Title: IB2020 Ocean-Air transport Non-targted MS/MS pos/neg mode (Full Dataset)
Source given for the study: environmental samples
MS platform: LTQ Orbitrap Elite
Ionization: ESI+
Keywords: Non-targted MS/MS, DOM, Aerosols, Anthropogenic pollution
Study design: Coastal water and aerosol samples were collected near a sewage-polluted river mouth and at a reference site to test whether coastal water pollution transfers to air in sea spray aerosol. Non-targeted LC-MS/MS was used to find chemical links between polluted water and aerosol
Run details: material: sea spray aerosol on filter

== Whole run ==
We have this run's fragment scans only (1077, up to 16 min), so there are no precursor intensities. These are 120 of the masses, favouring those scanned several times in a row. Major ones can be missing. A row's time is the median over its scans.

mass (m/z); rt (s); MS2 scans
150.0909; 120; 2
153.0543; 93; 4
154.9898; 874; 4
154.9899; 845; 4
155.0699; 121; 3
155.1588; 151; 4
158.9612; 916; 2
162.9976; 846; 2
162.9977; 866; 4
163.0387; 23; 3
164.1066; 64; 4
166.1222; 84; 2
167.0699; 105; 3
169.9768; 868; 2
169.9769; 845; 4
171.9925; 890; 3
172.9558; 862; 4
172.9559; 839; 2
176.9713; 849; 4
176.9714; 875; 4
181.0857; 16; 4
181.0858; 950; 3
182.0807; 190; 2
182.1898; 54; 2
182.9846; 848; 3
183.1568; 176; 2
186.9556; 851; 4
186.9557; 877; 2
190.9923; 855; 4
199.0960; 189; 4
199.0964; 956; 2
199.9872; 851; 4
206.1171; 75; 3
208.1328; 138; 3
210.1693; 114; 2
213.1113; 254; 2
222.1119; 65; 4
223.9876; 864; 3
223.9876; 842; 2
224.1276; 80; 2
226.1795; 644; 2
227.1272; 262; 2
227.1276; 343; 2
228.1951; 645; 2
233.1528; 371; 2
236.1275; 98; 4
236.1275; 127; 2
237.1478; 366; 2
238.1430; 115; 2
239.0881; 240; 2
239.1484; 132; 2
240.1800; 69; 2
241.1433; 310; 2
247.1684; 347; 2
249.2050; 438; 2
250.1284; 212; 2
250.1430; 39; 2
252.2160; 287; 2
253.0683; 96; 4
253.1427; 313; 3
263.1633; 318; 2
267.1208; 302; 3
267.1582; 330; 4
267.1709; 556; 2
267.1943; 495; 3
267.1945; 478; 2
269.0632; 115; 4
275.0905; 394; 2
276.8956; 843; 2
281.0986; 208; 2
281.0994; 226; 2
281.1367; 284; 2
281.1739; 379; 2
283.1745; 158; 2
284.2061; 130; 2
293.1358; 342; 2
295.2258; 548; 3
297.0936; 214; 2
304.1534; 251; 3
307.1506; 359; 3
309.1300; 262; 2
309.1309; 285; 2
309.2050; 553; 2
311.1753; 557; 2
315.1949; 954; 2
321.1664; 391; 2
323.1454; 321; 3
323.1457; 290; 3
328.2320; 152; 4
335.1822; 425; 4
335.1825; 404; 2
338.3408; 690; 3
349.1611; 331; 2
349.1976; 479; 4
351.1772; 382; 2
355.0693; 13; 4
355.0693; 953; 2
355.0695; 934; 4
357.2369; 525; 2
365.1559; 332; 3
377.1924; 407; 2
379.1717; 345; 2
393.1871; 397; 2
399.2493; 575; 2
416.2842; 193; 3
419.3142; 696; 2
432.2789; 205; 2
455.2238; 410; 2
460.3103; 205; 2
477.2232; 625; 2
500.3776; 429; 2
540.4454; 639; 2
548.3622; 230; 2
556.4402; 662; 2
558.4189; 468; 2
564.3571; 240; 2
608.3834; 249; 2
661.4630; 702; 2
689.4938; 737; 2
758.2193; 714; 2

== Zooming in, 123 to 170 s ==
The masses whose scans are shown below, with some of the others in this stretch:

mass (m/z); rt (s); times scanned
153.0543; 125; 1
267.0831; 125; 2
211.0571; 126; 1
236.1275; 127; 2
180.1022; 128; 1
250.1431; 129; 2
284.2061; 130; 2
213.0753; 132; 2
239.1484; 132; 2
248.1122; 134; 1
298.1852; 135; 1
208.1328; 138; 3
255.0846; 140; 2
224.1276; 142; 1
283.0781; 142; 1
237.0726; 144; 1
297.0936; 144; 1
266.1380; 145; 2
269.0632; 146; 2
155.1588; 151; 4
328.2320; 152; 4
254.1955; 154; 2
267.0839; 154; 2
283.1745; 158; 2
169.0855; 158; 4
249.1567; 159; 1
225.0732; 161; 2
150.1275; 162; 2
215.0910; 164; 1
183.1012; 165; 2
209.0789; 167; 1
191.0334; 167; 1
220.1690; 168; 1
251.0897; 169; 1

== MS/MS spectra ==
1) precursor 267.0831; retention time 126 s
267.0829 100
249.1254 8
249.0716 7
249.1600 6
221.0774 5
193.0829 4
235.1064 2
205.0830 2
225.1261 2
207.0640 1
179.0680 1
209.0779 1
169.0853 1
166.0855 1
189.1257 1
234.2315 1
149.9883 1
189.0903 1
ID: Ion C11H16NaO6+, likely [M+Na]+ of C11H16O6; structure open. Estimated probability 0.95.
Assigned peaks: 169.0853 C9H13O3+; 179.0680 C8H12NaO3+; 193.0829 C9H14NaO3+; 205.0830 C10H14NaO3+; 207.0640 C11H11O4+; 209.0779 C9H14NaO4+; 221.0774 C10H14NaO4+; 249.0716 C11H14NaO5+; 267.0829 precursor

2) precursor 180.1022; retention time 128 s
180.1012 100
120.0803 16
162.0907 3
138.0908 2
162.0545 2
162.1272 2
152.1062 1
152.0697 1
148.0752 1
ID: Precursor loses H2O to 162.0907, C2H2O to 138.0908, C2H4O2 to 120.0803. By mass alone: 152.1062 C9H14NO+, 152.0697 C8H10NO2+, 138.0908 C8H12NO+, 120.0803 C8H10N+. Commonly read as 120.0803 (phenylalanine immonium), though other structures fit.

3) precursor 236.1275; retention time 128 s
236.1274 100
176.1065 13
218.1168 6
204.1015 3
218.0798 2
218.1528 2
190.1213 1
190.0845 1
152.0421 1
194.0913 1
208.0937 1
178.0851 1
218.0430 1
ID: Ion C13H18NO3+, likely [M+H]+ of C13H17NO3; structure open. Estimated probability 0.85.
Assigned peaks: 176.1065 C11H14NO+; 178.0851 C10H12NO2+; 190.0845 C11H12NO2+; 190.1213 C12H16NO+; 204.1015 C12H14NO2+; 218.1168 C13H16NO2+; 236.1274 precursor

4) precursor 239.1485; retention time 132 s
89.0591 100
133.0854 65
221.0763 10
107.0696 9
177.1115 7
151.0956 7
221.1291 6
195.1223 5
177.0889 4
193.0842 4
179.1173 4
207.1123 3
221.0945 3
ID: Likely pentaethylene glycol, OCCOCCOCCOCCOCCO (C10H22O6, [M+H]+). Estimated probability 0.82. Likely class: Organooxygen compounds.
Assigned peaks: 89.0591 C4H9O2+ from *CCOCCO; 107.0696 C4H11O3+ from *OCCOCCO; 133.0854 C6H13O3+ from *CCOCCOCCO; 151.0956 C6H15O4+ from *OCCOCCOCCO; 177.1115 C8H17O4+ from *CCOCCOCCOCCO; 195.1223 C8H19O5+
Candidates for C10H22O6 [M+H]+, with the chance of each: pentaethylene glycol, OCCOCCOCCOCCOCCO: 82%; something else: 18%

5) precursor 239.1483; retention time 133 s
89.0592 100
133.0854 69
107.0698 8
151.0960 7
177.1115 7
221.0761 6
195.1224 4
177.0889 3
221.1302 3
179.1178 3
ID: [M+H]+ of C10H22O6; best candidate, uncertain: pentaethylene glycol, OCCOCCOCCOCCOCCO. Estimated probability 0.61. Likely class: Organooxygen compounds.
Assigned peaks: 89.0592 C4H9O2+; 107.0698 C4H11O3+; 133.0854 C6H13O3+; 151.0960 C6H15O4+; 177.1115 C8H17O4+; 195.1224 C8H19O5+
Candidates for C10H22O6 [M+H]+, with the chance of each: pentaethylene glycol, OCCOCCOCCOCCOCCO: 61%; something else: 39%

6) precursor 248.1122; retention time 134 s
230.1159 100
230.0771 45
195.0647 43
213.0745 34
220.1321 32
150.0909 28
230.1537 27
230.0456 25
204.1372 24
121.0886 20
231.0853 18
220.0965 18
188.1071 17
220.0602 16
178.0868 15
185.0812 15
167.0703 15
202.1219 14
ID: Best ion formula, uncertain: C10H18NO6+.

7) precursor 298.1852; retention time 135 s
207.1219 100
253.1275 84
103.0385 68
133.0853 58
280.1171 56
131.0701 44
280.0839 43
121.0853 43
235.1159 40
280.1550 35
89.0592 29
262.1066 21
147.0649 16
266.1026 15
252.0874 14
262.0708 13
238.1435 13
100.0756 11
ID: Ion C12H28NO7+, likely [M+NH4]+ of C12H24O7; structure open. Estimated probability 0.77.
Assigned peaks: 89.0592 C4H9O2+; 103.0385 C4H7O3+; 121.0853 C5H13O3+; 131.0701 C6H11O3+; 133.0853 C6H13O3+; 147.0649 C6H11O4+; 207.1219 C9H19O5+; 235.1159 C10H19O6+; 253.1275 C10H21O7+
Candidates for C12H24O7 [M+NH4]+, with the chance of each: CCOC(=O)COCCOCCOCCOCCO: 26%; something else: 74%

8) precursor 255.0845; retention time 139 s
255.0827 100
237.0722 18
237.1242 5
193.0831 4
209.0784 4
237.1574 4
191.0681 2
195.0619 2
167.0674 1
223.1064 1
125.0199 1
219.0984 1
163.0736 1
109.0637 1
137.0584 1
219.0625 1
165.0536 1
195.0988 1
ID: Best ion formula, uncertain: C10H16NaO6+. Estimated probability 0.77.
Assigned peaks: 109.0637 C7H9O+; 125.0199 C4H6NaO3+; 137.0584 C8H9O2+; 165.0536 C9H9O3+; 167.0674 C7H12NaO3+; 191.0681 C9H12NaO3+; 193.0831 C9H14NaO3+; 195.0619 C8H12NaO4+; 209.0784 C9H14NaO4+; 237.0722 C10H14NaO5+; 255.0827 precursor

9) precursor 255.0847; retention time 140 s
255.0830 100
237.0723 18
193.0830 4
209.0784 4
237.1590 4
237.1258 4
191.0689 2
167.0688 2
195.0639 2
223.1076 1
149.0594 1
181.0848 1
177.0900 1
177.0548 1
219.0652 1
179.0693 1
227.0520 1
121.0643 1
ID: Best ion formula, uncertain: C10H16NaO6+. Estimated probability 0.77.
Assigned peaks: 121.0643 C8H9O+; 149.0594 C9H9O2+; 167.0688 C9H11O3+; 177.0548 C10H9O3+; 179.0693 C10H11O3+; 181.0848 C10H13O3+; 193.0830 C9H14NaO3+; 195.0639 C10H11O4+; 209.0784 C9H14NaO4+; 227.0520 C8H12NaO6+; 237.0723 C10H14NaO5+; 255.0830 precursor

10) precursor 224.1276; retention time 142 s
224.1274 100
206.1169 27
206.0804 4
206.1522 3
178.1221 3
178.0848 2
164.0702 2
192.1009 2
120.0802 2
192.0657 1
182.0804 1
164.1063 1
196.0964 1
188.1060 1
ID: Composition C12H18NO3+; not identified further. Estimated probability 1.00.
Assigned peaks: 120.0802 C8H10N+; 164.0702 C9H10NO2+; 178.0848 C10H12NO2+; 178.1221 C11H16NO+; 192.1009 C11H14NO2+; 206.1169 C12H16NO2+; 224.1274 precursor

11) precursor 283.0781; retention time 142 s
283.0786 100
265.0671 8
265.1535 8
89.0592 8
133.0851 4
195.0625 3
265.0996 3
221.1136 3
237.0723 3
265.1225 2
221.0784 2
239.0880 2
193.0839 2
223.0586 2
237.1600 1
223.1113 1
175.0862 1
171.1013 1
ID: Ion C11H16NaO7+, likely [M+Na]+ of C11H16O7; structure open. Estimated probability 0.73.
Assigned peaks: 89.0592 C4H9O2+; 133.0851 C6H13O3+; 171.1013 C9H15O3+; 195.0625 C8H12NaO4+; 221.0784 C10H14NaO4+; 223.0586 C11H11O5+; 237.0723 C10H14NaO5+; 239.0880 C10H16NaO5+; 265.0671 C11H14NaO6+; 283.0786 precursor

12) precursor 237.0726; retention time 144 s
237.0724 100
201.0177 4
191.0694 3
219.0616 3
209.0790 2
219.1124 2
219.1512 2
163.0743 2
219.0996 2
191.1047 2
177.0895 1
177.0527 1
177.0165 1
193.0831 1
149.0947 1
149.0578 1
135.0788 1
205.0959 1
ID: Composition C10H14NaO5+; not identified further. This scan alone may not settle the call.

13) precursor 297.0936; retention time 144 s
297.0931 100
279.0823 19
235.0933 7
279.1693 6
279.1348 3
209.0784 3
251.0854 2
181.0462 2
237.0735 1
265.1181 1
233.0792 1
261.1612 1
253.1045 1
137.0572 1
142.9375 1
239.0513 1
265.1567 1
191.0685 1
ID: Ion C12H18NaO7+, likely [M+Na]+ of C12H18O7; structure open. This scan alone may not settle the call. Estimated probability 0.83.
Assigned peaks: 137.0572 C6H10NaO2+; 181.0462 C7H10NaO4+; 209.0784 C9H14NaO4+; 235.0933 C11H16NaO4+; 239.0513 C9H12NaO6+; 253.1045 C11H18NaO5+; 279.0823 C12H16NaO6+; 297.0931 precursor

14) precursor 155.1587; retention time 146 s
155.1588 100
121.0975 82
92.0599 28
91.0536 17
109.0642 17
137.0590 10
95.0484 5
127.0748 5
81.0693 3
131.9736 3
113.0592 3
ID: No confident match or formula.

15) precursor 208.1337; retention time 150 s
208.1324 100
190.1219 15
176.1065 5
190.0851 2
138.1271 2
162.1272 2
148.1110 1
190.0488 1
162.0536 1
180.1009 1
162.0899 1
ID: Precursor loses CH4O to 176.1065, CH2O2 to 162.1272. By mass alone: 162.1272 C11H16N+, 148.1110 C10H14N+, 138.1271 C9H16N+.

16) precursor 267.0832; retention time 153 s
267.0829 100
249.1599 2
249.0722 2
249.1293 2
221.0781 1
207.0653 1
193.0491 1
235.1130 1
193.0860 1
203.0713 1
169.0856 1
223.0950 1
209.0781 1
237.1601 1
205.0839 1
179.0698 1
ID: Ion C11H16NaO6+, likely [M+Na]+ of C11H16O6; structure open. Estimated probability 0.97.
Assigned peaks: 169.0856 C9H13O3+; 179.0698 C10H11O3+; 193.0491 C10H9O4+; 193.0860 C11H13O3+; 207.0653 C11H11O4+; 209.0781 C9H14NaO4+; 221.0781 C10H14NaO4+; 249.0722 C11H14NaO5+; 267.0829 precursor

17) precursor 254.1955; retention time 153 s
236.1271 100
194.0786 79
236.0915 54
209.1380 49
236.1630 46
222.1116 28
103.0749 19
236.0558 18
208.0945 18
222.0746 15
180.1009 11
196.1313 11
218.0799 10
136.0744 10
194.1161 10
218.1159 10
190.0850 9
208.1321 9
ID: Best ion formula, uncertain: C11H28NO5+. This scan alone may not settle the call.

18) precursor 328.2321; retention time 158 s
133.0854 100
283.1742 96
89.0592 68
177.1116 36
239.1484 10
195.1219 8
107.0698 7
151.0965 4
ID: [M+NH4]+ of C14H30O7; best candidate, uncertain: CCOCCOCCOCCOCCOCCOCCO. Estimated probability 0.63. Likely class: Organooxygen compounds.
Assigned peaks: 89.0592 C4H9O2+; 107.0698 C4H11O3+; 133.0854 C6H13O3+; 151.0965 C6H15O4+; 177.1116 C8H17O4+; 195.1219 C8H19O5+; 239.1484 C10H23O6+; 283.1742 C12H27O7+
Candidates for C14H30O7 [M+NH4]+, with the chance of each: CCOCCOCCOCCOCCOCCOCCO: 63%; something else: 37%

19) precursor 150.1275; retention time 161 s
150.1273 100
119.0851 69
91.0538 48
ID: Composition C10H16N+; not identified further. Estimated probability 1.00. Likely class: Benzene and substituted derivatives.
Assigned peaks: 91.0538 C7H7+; 119.0851 C9H11+; 150.1273 precursor

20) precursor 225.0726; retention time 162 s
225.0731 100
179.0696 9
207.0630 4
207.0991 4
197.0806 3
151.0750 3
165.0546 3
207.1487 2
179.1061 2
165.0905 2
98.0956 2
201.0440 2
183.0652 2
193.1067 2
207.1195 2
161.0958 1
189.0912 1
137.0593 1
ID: Composition C9H14NaO5+; not identified further. This scan alone may not settle the call.

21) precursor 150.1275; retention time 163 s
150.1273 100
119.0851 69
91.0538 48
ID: Composition C10H16N+; not identified further. Estimated probability 1.00. Likely class: Benzene and substituted derivatives.
Assigned peaks: 91.0538 C7H7+; 119.0851 C9H11+; 150.1273 precursor

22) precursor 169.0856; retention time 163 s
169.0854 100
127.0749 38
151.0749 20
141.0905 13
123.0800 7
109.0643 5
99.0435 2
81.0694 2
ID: Composition C9H13O3+; not identified further. Estimated probability 1.00.
Assigned peaks: 81.0694 C6H9+; 99.0435 C5H7O2+; 109.0643 C7H9O+; 123.0800 C8H11O+; 127.0749 C7H11O2+; 141.0905 C8H13O2+; 151.0749 C9H11O2+; 169.0854 precursor

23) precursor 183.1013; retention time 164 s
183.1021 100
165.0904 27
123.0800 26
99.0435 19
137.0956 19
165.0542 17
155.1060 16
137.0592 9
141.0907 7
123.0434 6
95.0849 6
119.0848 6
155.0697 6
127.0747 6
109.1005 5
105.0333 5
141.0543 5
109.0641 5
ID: Composition C10H15O3+; not identified further. Estimated probability 1.00.
Assigned peaks: 95.0849 C7H11+; 99.0435 C5H7O2+; 105.0333 C7H5O+; 109.0641 C7H9O+; 109.1005 C8H13+; 119.0848 C9H11+; 123.0434 C7H7O2+; 123.0800 C8H11O+; 127.0747 C7H11O2+; 137.0592 C8H9O2+; 137.0956 C9H13O+; 141.0543 C7H9O3+; 141.0907 C8H13O2+; 155.0697 C8H11O3+; 155.1060 C9H15O2+; 165.0904 C10H13O2+; 183.1021 precursor

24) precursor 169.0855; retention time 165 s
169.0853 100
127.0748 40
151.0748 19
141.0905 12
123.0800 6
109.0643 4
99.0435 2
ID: Composition C9H13O3+; not identified further. Estimated probability 1.00.
Assigned peaks: 99.0435 C5H7O2+; 109.0643 C7H9O+; 123.0800 C8H11O+; 127.0748 C7H11O2+; 141.0905 C8H13O2+; 151.0748 C9H11O2+; 169.0853 precursor

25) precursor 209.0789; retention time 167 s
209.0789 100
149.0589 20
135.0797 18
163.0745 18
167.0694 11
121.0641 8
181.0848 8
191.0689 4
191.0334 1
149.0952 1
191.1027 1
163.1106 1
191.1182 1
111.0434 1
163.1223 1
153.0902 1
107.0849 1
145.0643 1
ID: Precursor loses C2H2O to 167.0694, CH2O2 to 163.0745, C2H4O2 to 149.0589, C2H2O3 to 135.0797. By mass alone: 149.0952 C10H13O+, 135.0797 C9H11O+, 121.0641 C8H9O+.

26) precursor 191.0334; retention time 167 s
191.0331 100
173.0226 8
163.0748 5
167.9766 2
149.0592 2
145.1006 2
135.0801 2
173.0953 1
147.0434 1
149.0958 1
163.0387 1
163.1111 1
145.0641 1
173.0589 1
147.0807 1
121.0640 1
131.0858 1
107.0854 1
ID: Ion C10H7O4+, likely [M+H]+ of C10H6O4; structure open.

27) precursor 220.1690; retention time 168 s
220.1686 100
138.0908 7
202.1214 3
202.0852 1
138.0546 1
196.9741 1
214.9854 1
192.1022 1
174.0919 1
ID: Ion C14H22NO+, likely [M+H]+ of C14H21NO; structure open. Estimated probability 0.72.
Assigned peaks: 138.0908 C8H12NO+; 220.1686 precursor

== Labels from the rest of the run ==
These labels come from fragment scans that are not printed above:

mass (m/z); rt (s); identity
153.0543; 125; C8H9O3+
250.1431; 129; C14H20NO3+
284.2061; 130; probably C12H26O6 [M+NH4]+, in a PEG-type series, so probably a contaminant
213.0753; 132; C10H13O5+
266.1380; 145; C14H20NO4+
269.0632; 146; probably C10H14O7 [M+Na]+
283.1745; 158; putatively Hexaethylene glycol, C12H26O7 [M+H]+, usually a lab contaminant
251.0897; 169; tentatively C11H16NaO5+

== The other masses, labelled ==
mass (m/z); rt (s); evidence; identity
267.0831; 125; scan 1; probably C11H16O6 [M+Na]+
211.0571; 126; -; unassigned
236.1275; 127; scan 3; probably C13H17NO3 [M+H]+
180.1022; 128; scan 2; unassigned
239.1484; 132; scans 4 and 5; likely pentaethylene glycol, C10H22O6 [M+H]+, usually a lab contaminant
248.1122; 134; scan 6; tentatively C10H18NO6+
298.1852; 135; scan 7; probably C12H24O7 [M+NH4]+
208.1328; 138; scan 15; unassigned
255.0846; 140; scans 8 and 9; tentatively C10H16NaO6+
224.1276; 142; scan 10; C12H18NO3+
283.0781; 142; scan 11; probably C11H16O7 [M+Na]+
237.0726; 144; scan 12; probably C10H14NaO5+
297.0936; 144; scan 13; probably C12H18O7 [M+Na]+
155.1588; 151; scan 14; unassigned
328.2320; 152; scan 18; tentatively CCOCCOCCOCCOCCOCCOCCO, C14H30O7 [M+NH4]+, usually a lab contaminant
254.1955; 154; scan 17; tentatively C11H28NO5+
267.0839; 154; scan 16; probably C11H16O6 [M+Na]+
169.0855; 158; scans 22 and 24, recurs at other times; C9H13O3+ (perhaps background, or a peak's tail)
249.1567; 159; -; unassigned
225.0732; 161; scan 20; probably C9H14NaO5+
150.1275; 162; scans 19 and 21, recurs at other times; C10H16N+ (perhaps background, or a peak's tail)
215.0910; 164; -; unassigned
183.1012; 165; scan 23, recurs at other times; C10H15O3+ (perhaps background, or a peak's tail)
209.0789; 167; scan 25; unassigned
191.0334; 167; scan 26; probably C10H6O4 [M+H]+
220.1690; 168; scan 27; probably C14H21NO [M+H]+